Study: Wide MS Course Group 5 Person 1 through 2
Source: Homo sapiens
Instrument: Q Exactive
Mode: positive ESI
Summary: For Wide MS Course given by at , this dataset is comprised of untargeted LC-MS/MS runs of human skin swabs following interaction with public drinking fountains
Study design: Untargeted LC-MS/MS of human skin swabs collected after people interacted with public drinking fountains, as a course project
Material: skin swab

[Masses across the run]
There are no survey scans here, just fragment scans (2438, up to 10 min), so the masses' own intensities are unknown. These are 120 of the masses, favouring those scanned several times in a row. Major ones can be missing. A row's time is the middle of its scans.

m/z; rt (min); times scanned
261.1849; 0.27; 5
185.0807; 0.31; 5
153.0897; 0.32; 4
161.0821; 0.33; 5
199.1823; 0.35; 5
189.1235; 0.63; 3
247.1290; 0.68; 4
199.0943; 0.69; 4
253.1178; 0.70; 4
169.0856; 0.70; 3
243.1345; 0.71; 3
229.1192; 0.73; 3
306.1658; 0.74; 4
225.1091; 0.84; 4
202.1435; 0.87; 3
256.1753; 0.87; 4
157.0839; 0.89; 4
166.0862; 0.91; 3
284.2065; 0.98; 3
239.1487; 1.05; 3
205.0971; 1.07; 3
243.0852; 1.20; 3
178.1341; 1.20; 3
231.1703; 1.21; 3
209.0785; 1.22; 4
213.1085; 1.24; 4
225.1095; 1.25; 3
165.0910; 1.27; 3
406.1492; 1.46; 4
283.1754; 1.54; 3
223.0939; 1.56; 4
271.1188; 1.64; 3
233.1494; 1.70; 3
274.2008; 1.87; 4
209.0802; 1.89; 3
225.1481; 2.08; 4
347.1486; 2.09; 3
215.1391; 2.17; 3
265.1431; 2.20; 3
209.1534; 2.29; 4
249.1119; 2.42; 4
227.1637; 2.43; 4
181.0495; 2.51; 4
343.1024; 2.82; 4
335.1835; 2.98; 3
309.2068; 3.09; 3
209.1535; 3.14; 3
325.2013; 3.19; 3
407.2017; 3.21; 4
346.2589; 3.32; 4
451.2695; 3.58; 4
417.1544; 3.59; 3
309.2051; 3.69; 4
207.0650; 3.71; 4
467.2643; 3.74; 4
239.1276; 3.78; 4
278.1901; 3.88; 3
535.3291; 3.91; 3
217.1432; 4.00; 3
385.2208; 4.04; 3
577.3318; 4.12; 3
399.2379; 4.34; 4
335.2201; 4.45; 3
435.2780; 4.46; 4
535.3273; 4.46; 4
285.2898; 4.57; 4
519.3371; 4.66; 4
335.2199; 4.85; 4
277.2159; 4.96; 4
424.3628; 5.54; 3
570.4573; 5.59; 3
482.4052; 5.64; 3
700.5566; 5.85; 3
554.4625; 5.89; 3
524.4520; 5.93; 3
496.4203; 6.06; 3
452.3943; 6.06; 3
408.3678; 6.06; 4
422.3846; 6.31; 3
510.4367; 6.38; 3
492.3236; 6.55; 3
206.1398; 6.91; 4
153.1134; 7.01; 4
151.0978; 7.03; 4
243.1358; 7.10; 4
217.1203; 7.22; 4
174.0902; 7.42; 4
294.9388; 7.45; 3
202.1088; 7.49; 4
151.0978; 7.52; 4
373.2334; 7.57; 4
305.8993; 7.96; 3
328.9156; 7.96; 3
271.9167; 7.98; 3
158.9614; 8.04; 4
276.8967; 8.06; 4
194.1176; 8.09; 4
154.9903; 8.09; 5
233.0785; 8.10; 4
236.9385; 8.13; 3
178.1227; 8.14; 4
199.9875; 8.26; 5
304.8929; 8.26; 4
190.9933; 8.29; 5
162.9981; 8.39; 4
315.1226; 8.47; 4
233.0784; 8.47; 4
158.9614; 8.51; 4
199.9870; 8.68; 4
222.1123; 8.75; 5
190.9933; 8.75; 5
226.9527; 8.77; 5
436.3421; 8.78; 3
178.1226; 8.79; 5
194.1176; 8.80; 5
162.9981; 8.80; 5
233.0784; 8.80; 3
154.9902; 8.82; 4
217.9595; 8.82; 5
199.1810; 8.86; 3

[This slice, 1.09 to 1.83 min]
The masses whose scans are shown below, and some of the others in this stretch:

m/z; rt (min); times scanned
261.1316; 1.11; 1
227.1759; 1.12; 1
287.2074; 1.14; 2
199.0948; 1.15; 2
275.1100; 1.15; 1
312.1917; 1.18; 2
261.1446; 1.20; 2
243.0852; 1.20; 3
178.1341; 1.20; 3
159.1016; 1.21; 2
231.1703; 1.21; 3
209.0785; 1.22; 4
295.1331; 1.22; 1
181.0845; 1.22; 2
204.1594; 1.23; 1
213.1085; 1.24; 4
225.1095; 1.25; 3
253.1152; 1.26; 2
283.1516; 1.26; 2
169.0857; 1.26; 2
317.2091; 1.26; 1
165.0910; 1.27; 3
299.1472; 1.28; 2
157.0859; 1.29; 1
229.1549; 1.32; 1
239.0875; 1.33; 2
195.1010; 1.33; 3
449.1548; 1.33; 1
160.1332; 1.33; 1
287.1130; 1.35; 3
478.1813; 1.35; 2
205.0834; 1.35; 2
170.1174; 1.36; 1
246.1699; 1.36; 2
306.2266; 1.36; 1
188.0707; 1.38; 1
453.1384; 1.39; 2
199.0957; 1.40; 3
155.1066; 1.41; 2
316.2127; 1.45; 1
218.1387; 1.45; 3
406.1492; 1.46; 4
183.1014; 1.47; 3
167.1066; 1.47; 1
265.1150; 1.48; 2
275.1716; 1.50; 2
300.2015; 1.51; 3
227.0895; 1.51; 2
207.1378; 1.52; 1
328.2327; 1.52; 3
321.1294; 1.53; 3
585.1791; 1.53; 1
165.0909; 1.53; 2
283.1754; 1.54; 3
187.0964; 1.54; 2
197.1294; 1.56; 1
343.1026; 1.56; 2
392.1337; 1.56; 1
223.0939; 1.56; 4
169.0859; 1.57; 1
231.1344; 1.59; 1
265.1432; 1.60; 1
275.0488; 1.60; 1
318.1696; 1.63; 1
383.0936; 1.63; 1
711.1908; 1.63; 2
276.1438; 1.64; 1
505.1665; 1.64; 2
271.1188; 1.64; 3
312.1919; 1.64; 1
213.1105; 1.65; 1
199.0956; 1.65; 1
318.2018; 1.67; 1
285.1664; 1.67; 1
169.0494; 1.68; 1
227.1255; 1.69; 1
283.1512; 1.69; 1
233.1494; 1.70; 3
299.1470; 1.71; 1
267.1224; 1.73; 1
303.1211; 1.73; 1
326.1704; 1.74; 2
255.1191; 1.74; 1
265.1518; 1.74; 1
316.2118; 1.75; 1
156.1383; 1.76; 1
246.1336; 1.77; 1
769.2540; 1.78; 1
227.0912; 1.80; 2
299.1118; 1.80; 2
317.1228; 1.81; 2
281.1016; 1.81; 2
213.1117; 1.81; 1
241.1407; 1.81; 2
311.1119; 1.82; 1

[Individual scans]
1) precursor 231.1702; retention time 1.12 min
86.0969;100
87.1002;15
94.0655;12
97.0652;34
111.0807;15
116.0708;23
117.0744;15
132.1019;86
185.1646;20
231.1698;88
Ion C11H23N2O3+, likely [M+H]+ of C11H22N2O3; structure open. Class: Carboxylic acids and derivatives. A better scan would help confirm this.
Assigned peaks:
  m/z 86.0969 C5H12N+ (C6H11NO3 lost)
  m/z 94.0655 C6H8N+
  m/z 97.0652 C6H9O+ (C5H14N2O2 lost)
  m/z 111.0807 C7H11O+ (C4H12N2O2 lost)
  m/z 116.0708 C5H10NO2+ (C6H13NO lost)
  m/z 132.1019 C6H14NO2+ (C5H9NO lost)
  m/z 185.1646 C10H21N2O+ (CH2O2 lost)
  m/z 231.1698 C11H23N2O3+ (precursor)

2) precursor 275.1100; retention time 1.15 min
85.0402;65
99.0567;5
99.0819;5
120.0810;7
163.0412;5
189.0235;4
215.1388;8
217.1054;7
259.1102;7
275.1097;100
By mass alone: 120.0810 C8H10N+, 85.0402 C3H5N2O+. No confident formula. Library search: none.

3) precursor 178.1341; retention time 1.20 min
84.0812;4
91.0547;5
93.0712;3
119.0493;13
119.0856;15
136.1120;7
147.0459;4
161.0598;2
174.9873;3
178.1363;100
By mass alone: 136.1120 C9H14N+, 119.0856 C9H11+, 91.0547 C7H7+, 84.0812 C5H10N+. Often a marker: 91.0547 (benzyl or tropylium), 84.0812 (lysine or pipecolate immonium); isomers are possible. No confident formula. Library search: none.

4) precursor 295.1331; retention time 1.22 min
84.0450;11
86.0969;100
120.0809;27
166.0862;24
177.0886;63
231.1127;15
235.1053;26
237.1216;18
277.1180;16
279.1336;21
By mass alone: 120.0809 C8H10N+, 86.0969 C5H12N+, 84.0450 C4H6NO+. Often a marker: 120.0809 (phenylalanine immonium), 86.0969 (leucine or isoleucine immonium); isomers are possible. No confident formula. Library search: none.

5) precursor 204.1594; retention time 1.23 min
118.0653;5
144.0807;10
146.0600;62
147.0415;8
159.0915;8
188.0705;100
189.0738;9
Ion formula probably C10H22NO3+. This spectrum alone may not be enough to confirm it. Some main peaks are unassigned, so the spectrum may be mixed.

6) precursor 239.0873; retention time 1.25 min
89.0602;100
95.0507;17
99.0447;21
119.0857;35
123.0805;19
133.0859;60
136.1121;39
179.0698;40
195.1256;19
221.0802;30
By mass alone: 99.0447 C5H7O2+. No confident formula. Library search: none.

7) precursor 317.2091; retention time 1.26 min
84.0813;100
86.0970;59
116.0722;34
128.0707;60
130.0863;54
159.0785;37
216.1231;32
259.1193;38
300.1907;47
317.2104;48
By mass alone: 130.0863 C6H12NO2+, 128.0707 C6H10NO2+, 86.0970 C5H12N+, 84.0813 C5H10N+. Often a marker: 86.0970 (leucine or isoleucine immonium), 84.0813 (lysine or pipecolate immonium); isomers are possible. No confident formula. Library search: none.

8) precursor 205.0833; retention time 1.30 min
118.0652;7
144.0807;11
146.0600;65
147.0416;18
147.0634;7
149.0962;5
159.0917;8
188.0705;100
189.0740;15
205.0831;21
Ion formula probably C10H14NaO3+. Some main peaks are unassigned, so the spectrum may be mixed.

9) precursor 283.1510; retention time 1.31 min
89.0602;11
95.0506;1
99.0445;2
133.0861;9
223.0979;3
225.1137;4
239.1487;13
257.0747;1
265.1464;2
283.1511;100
Ion formula probably C13H24NaO5+. A better scan would help confirm this.

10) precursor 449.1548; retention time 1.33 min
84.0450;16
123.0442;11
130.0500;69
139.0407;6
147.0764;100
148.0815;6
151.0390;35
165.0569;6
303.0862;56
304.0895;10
Ion C21H25N2O9+, likely [M+H]+ of C21H24N2O9; structure open.
Candidates for C21H24N2O9 [M+H]+, with the chance of each:
  NC(=O)CCC(NCc1c(O)cc(O)c2c1OC(c1ccc(O)c(O)c1)C(O)C2)C(=O)O (in silico) (15%)
  not listed (85%)
Assigned peaks:
  m/z 84.0450 C4H6NO+
  m/z 123.0442 C7H7O2+
  m/z 130.0500 C5H8NO3+
  m/z 147.0764 C5H11N2O3+
  m/z 151.0390 C8H7O3+
  m/z 303.0862 C16H15O6+ (C5H10N2O3 lost)

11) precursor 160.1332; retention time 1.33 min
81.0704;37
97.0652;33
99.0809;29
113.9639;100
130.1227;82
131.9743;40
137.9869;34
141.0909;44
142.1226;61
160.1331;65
Composition C8H18NO2+; not identified further.

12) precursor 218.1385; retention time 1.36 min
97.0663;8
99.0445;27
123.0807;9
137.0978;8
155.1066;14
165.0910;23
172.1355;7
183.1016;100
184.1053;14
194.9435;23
Composition C10H20NO4+; not identified further. A better scan would help confirm this.
Assigned peaks:
  m/z 99.0445 C5H7O2+ (C5H13NO2 lost)
  m/z 155.1066 C9H15O2+ (CH5NO2 lost)
  m/z 165.0910 C10H13O2+ (2 H2O + NH3 lost)
  m/z 183.1016 C10H15O3+ (H2O + NH3 lost)

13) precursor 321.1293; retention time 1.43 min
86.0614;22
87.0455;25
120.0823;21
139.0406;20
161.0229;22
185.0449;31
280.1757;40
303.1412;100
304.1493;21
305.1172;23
No confident formula. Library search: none.

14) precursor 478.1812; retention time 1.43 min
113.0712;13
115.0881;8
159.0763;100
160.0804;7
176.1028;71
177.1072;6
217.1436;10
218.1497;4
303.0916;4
By mass alone: 159.0763 C6H11N2O3+, 113.0712 C5H9N2O+. No confident formula. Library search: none.

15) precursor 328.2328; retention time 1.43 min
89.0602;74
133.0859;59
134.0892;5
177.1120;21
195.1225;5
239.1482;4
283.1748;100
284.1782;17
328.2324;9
[M+NH4]+ of C14H30O7; best candidate, uncertain: CCOCCOCCOCCOCCOCCOCCO.
Candidates for C14H30O7 [M+NH4]+, with the chance of each:
  CCOCCOCCOCCOCCOCCOCCO (62%)
  not listed (38%)
Assigned peaks:
  m/z 89.0602 C4H9O2+
  m/z 133.0859 C6H13O3+
  m/z 177.1120 C8H17O4+
  m/z 195.1225 C8H19O5+ (C6H15NO2 lost)
  m/z 239.1482 C10H23O6+ (C4H11NO lost)
  m/z 283.1748 C12H27O7+ (C2H7N lost)
  m/z 328.2324 C14H34NO7+ (precursor)

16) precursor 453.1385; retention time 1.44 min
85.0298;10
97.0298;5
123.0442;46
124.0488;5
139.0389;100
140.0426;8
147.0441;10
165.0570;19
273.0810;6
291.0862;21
[M+H]+ of C21H24O11; a weak lead is Catechin 7-O-glucopyranoside, OCC1OC(Oc2cc(O)c3c(c2)OC(c2ccc(O)c(O)c2)C(O)C3)C(O)C(O)C1O or something close to it.
Assigned peaks:
  m/z 123.0442 C7H7O2+
  m/z 139.0389 C7H7O3+
  m/z 147.0441 C9H7O2+
  m/z 273.0810 C8H17O10+ (C13H8O lost)
  m/z 291.0862 C15H15O6+ (C6H10O5 lost)

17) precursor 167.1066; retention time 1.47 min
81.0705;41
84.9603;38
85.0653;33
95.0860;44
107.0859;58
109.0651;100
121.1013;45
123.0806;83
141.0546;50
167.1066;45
Losses from the precursor: CH2O2 to 121.1013, C2H4O2 to 107.0859. Tentative formulas, best first: C10H15O2+, score 0.89. If C10H15O2+: peaks explained: 121.1013 C9H13+, 109.0651 C7H9O+, 107.0859 C8H11+, 95.0860 C7H11+, 85.0653 C5H9O+, 81.0705 C6H9+. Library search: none. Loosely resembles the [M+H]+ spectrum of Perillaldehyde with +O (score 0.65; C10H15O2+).

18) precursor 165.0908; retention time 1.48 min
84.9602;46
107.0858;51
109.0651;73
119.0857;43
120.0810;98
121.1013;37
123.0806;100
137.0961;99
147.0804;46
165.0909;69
Losses from the precursor: H2O to 147.0804, CO to 137.0961, CO2 to 121.1013, CH2O2 to 119.0857. By mass alone: 137.0961 C9H13O+, 121.1013 C9H13+, 120.0810 C8H10N+, 119.0857 C9H11+, 109.0651 C7H9O+, 107.0858 C8H11+. Often a marker: 120.0810 (phenylalanine immonium); isomers are possible. No confident formula. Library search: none.

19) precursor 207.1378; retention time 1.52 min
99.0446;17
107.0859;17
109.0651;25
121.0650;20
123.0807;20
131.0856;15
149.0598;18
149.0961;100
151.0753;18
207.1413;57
Losses from the precursor: C4H8 to 151.0753. Tentative formulas, best first: C13H19O2+, score 0.88. If C13H19O2+: fragment formulas: 151.0753 C9H11O2+, 149.0961 C10H13O+, 149.0598 C9H9O2+, 131.0856 C10H11+, 121.0650 C8H9O+, 109.0651 C7H9O+, 107.0859 C8H11+, 99.0446 C5H7O2+. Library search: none.

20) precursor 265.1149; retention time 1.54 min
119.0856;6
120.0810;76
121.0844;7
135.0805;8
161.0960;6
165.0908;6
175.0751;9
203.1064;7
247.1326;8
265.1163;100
By mass alone: 135.0805 C9H11O+, 120.0810 C8H10N+. Often a marker: 120.0810 (phenylalanine immonium); isomers are possible. No confident formula. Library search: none.

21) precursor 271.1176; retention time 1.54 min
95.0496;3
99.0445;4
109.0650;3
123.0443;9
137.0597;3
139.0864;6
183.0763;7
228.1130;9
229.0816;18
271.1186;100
Ion formula probably C13H19O6+. May be an in-source fragment.

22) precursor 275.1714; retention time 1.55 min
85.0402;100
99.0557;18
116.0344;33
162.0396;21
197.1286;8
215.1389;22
By mass alone: 116.0344 C4H6NO3+, 99.0557 C4H7N2O+, 85.0402 C3H5N2O+. Tentative formulas, best first: C11H23N4O4+, score 0.31. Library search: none.

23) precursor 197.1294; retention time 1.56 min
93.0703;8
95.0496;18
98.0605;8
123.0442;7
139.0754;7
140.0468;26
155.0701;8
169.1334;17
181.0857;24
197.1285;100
Ion formula probably C10H17N2O2+.
Assigned peaks:
  m/z 93.0703 C7H9+ (C3H8N2O2 lost)
  m/z 95.0496 C6H7O+ (C4H10N2O lost)
  m/z 98.0605 C5H8NO+ (C5H9NO lost)
  m/z 123.0442 C7H7O2+ (C3H10N2 lost)
  m/z 139.0754 C8H11O2+ (C2H6N2 lost)
  m/z 169.1334 C9H17N2O+ (CO lost)
  m/z 197.1285 C10H17N2O2+ (precursor)

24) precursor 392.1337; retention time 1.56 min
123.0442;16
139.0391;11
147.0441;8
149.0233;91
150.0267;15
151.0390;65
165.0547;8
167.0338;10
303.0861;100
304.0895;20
Ion C19H22NO8+, likely [M+NH4]+ of C19H18O8; structure open.
Assigned peaks:
  m/z 123.0442 C7H7O2+
  m/z 139.0391 C7H7O3+
  m/z 147.0441 C9H7O2+
  m/z 149.0233 C8H5O3+
  m/z 151.0390 C8H7O3+
  m/z 165.0547 C9H9O3+
  m/z 167.0338 C8H7O4+
  m/z 303.0861 C16H15O6+ (C3H7NO2 lost)

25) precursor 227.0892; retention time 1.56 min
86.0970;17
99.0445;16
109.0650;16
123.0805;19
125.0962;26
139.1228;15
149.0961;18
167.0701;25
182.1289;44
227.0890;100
By mass alone: 125.0962 C8H13O+, 99.0445 C5H7O2+. No confident formula. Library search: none.

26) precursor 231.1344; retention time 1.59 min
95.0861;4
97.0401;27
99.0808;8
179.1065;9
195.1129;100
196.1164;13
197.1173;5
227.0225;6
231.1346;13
Ion formula probably C10H19N2O4+. This spectrum alone may not be enough to confirm it.
Assigned peaks:
  m/z 95.0861 C7H11+ (C3H8N2O4 lost)
  m/z 97.0401 C4H5N2O+ (C6H14O3 lost)
  m/z 99.0808 C6H11O+ (C4H8N2O3 lost)
  m/z 195.1129 C10H15N2O2+ (2 H2O lost)
  m/z 231.1346 C10H19N2O4+ (precursor)

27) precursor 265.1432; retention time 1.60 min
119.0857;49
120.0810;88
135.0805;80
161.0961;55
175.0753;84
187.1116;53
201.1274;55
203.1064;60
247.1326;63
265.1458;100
Losses from the precursor: H2O to 247.1326, CH2O2 + H2O to 201.1274, C6H10O4 to 119.0857. By mass alone: 135.0805 C9H11O+, 120.0810 C8H10N+, 119.0857 C9H11+. Often a marker: 120.0810 (phenylalanine immonium); isomers are possible. No confident formula. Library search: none.

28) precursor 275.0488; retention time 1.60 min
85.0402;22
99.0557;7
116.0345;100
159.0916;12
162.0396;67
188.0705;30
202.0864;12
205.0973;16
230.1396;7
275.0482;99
[M+H]+ of C13H10N2O3S; probably Ensulizole, O=S(=O)(O)c1ccc2nc(-c3ccccc3)[nH]c2c1 or a near isomer. A better scan would help confirm this.
Candidates for C13H10N2O3S [M+H]+, with the chance of each:
  Ensulizole, O=S(=O)(O)c1ccc2nc(-c3ccccc3)[nH]c2c1 (43%)
  not listed (57%)
Assigned peaks:
  m/z 85.0402 C3H5N2O+ (C10H6O2S lost)
  m/z 116.0345 C4H6NO3+ (C9H5NS lost)
  m/z 159.0916 C10H11N2+ (C3O3S lost)
  m/z 188.0705 C11H10NO2+ (C2HNOS lost)
  m/z 275.0482 C13H11N2O3S+ (precursor)

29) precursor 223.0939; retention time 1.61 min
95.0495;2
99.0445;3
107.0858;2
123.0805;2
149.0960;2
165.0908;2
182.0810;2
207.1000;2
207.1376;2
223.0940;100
Ion C10H16NaO4+, likely [M+Na]+ of C10H16O4; structure open.
Assigned peaks:
  m/z 95.0495 C6H7O+ (C4H9NaO3 lost)
  m/z 99.0445 C5H7O2+ (C5H9NaO2 lost)
  m/z 107.0858 C8H11+ (C2H5NaO4 lost)
  m/z 149.0960 C10H13O+
  m/z 165.0908 C10H13O2+
  m/z 223.0940 C10H16NaO4+ (precursor)

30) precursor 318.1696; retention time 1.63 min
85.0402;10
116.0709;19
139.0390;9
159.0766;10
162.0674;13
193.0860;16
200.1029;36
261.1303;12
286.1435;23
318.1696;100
Ion formula probably C18H24NO4+.
Assigned peaks:
  m/z 116.0709 C5H10NO2+
  m/z 139.0390 C7H7O3+ (C11H17NO lost)
  m/z 162.0674 C10H10O2+•
  m/z 193.0860 C11H13O3+ (C7H11NO lost)
  m/z 286.1435 C17H20NO3+ (CH4O lost)
  m/z 318.1696 C18H24NO4+ (precursor)

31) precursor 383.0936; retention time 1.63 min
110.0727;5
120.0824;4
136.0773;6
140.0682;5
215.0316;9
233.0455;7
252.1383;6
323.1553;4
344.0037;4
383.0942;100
No confident formula. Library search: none.

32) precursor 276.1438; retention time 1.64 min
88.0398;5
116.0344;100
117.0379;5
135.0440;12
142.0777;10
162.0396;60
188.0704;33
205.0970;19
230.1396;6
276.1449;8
Ion formula probably C12H22NO6+.
Assigned peaks:
  m/z 88.0398 C3H6NO2+ (C9H16O4 lost)
  m/z 116.0344 C4H6NO3+ (C8H16O3 lost)
  m/z 135.0440 C8H7O2+
  m/z 162.0396 C5H8NO5+ (C7H14O lost)
  m/z 188.0704 C11H10NO2+
  m/z 230.1396 C11H20NO4+ (CH2O2 lost)
  m/z 276.1449 C12H22NO6+ (precursor)

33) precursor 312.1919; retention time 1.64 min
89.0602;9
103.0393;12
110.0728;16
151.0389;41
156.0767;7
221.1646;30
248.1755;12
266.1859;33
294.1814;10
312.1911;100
Ion C15H26N3O4+, likely [M+H]+ of C15H25N3O4; structure open. Class: Carboxylic acids and derivatives.
Assigned peaks:
  m/z 103.0393 C4H7O3+
  m/z 151.0389 C8H7O3+ (C7H19N3O lost)
  m/z 156.0767 C6H10N3O2+ (C9H16O2 lost)
  m/z 221.1646 C13H21N2O+ (C2H5NO3 lost)
  m/z 248.1755 C14H22N3O+ (CH2O2 + H2O lost)
  m/z 266.1859 C14H24N3O2+ (CH2O2 lost)
  m/z 294.1814 C15H24N3O3+ (H2O lost)
  m/z 312.1911 C15H26N3O4+ (precursor)

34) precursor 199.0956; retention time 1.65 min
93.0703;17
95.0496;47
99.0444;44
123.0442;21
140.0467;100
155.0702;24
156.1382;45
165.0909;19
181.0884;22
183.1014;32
Ion C10H15O4+, likely [M+H]+ of C10H14O4; structure open.
Assigned peaks:
  m/z 93.0703 C7H9+ (C3H6O4 lost)
  m/z 95.0496 C6H7O+ (C4H8O3 lost)
  m/z 99.0444 C5H7O2+ (C5H8O2 lost)
  m/z 123.0442 C7H7O2+ (C3H8O2 lost)
  m/z 140.0467 C7H8O3+•
  m/z 155.0702 C8H11O3+ (C2H4O lost)

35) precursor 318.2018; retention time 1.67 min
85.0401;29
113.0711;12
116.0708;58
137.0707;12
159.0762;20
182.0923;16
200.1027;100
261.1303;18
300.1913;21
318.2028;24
Ion formula probably C14H28N3O5+.
Assigned peaks:
  m/z 85.0401 C3H5N2O+
  m/z 113.0711 C5H9N2O+
  m/z 116.0708 C5H10NO2+
  m/z 137.0707 C7H9N2O+
  m/z 159.0762 C6H11N2O3+ (C8H17NO2 lost)
  m/z 200.1027 C8H14N3O3+ (C6H14O2 lost)
  m/z 300.1913 C14H26N3O4+ (H2O lost)
  m/z 318.2028 C14H28N3O5+ (precursor)

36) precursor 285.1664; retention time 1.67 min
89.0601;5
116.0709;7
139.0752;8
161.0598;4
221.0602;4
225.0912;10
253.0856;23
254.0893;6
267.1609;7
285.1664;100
By mass alone: 89.0601 C4H9O2+. Often a marker: 89.0601 (polyethylene glycol unit); isomers are possible. No confident formula. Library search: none.

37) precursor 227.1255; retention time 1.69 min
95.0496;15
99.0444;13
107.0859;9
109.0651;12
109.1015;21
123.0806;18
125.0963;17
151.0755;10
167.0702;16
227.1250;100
No confident formula. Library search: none.

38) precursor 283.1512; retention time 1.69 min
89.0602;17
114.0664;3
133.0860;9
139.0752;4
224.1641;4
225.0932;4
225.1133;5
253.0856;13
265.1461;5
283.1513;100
Ion formula probably C13H24NaO5+.

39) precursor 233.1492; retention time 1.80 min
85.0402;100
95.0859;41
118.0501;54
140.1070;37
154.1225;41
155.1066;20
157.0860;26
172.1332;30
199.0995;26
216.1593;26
By mass alone: 157.0860 C8H13O3+, 140.1070 C8H14NO+, 118.0501 C4H8NO3+, 95.0859 C7H11+, 85.0402 C3H5N2O+. Tentative formulas, best first: C10H21N2O4+, score 0.50. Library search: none.

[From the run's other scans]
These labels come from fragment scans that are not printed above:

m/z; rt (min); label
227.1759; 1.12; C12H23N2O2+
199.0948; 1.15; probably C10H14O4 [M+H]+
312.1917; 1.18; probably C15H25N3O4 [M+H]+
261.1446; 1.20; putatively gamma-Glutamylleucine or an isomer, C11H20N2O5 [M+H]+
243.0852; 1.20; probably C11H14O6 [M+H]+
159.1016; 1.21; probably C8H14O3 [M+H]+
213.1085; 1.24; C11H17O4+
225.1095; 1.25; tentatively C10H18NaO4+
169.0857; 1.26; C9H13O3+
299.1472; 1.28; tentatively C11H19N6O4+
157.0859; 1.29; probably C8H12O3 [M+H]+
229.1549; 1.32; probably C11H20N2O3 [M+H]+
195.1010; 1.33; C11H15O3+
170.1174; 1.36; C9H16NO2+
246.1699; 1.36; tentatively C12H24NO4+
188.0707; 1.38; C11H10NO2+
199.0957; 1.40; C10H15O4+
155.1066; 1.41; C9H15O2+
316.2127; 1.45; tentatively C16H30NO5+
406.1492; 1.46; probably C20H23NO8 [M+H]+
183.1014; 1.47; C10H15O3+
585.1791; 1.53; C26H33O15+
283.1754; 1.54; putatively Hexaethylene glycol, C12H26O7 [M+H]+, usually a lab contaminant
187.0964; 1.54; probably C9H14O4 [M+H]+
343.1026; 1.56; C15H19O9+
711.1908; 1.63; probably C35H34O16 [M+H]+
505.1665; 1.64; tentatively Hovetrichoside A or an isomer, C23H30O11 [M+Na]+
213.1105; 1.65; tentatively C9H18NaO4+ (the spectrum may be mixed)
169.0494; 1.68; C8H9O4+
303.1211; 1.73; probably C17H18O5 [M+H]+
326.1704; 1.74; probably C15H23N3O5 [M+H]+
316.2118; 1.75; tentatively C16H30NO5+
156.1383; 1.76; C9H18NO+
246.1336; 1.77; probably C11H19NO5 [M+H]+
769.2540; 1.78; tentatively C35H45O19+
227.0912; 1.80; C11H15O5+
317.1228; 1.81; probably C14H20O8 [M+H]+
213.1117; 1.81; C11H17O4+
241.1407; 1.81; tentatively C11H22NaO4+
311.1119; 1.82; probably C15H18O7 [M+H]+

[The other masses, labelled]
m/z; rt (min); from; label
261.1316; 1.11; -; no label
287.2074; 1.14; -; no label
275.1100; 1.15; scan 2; no label
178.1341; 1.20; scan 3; no label
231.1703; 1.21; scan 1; probably C11H22N2O3 [M+H]+
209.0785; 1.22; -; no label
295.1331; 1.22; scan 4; no label
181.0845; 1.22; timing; probably [M+H-H2O]+ of the molecule that gives 199.0948 (C10H14O4)
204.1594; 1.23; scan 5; tentatively C10H22NO3+ (the spectrum may be mixed)
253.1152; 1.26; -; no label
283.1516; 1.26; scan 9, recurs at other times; tentatively C13H24NaO5+ (perhaps background, or a peak's tail)
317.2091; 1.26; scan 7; no label
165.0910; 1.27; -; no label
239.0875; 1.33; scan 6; no label
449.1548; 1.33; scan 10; probably C21H24N2O9 [M+H]+
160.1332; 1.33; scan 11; probably C8H18NO2+
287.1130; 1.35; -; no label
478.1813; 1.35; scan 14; no label
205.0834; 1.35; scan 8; tentatively C10H14NaO3+ (the spectrum may be mixed)
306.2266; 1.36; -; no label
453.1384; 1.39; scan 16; tentatively Catechin 7-O-glucopyranoside or an isomer, C21H24O11 [M+H]+
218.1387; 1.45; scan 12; probably C10H20NO4+
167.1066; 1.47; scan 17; no label
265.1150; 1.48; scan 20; no label
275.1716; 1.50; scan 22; no label
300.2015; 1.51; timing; probably [M+NH4]+ of the molecule that gives 283.1754 (putatively Hexaethylene glycol), usually a lab contaminant
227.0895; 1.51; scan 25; no label
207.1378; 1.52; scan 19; no label
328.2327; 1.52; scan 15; tentatively CCOCCOCCOCCOCCOCCOCCO, C14H30O7 [M+NH4]+, usually a lab contaminant
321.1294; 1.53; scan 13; no label
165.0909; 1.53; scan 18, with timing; probably [M+H-2H2O]+ of the molecule that gives 223.0939 (C10H16O4)
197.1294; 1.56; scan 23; tentatively C10H17N2O2+
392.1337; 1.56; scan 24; probably C19H18O8 [M+NH4]+
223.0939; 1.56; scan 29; probably C10H16O4 [M+Na]+
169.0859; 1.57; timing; probably [M+H-H2O]+ of the molecule that gives 187.0964 (C9H14O4)
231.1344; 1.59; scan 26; tentatively C10H19N2O4+
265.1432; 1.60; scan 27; no label
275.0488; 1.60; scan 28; likely Ensulizole or an isomer, C13H10N2O3S [M+H]+, usually a lab contaminant
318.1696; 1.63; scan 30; tentatively C18H24NO4+
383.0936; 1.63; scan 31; no label
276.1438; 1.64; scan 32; tentatively C12H22NO6+
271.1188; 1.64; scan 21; tentatively C13H19O6+
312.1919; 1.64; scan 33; probably C15H25N3O4 [M+H]+
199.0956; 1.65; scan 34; probably C10H14O4 [M+H]+
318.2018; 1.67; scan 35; tentatively C14H28N3O5+
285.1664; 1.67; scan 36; no label
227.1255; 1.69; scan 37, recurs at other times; no label (perhaps background, or a peak's tail)
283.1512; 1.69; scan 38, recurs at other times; tentatively C13H24NaO5+ (perhaps background, or a peak's tail)
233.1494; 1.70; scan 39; no label
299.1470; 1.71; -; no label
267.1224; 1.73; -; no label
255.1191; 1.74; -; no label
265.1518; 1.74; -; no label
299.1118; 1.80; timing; probably [M+H-H2O]+ of the molecule that gives 317.1228 (C14H20O8)
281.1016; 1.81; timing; probably [M+H-2H2O]+ of the molecule that gives 317.1228 (C14H20O8)

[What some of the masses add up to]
- At 1.15 min, 2 masses probably come from one molecule, C10H14O4: 199.0948 [M+H]+ and 181.0845 [M+H-H2O]+.
- At 1.54 min, 2 masses probably come from one molecule, putatively Hexaethylene glycol (C12H26O7), usually a lab contaminant: 283.1754 [M+H]+ and 300.2015 [M+NH4]+.
- At 1.54 min, 2 masses probably come from one molecule, C9H14O4: 187.0964 [M+H]+ and 169.0859 [M+H-H2O]+.
- At 1.56 min, 2 masses probably come from one molecule, C10H16O4: 223.0939 [M+Na]+ and 165.0909 [M+H-2H2O]+.
- At 1.81 min, 3 masses probably come from one molecule, C14H20O8: 317.1228 [M+H]+, 299.1118 [M+H-H2O]+ and 281.1016 [M+H-2H2O]+.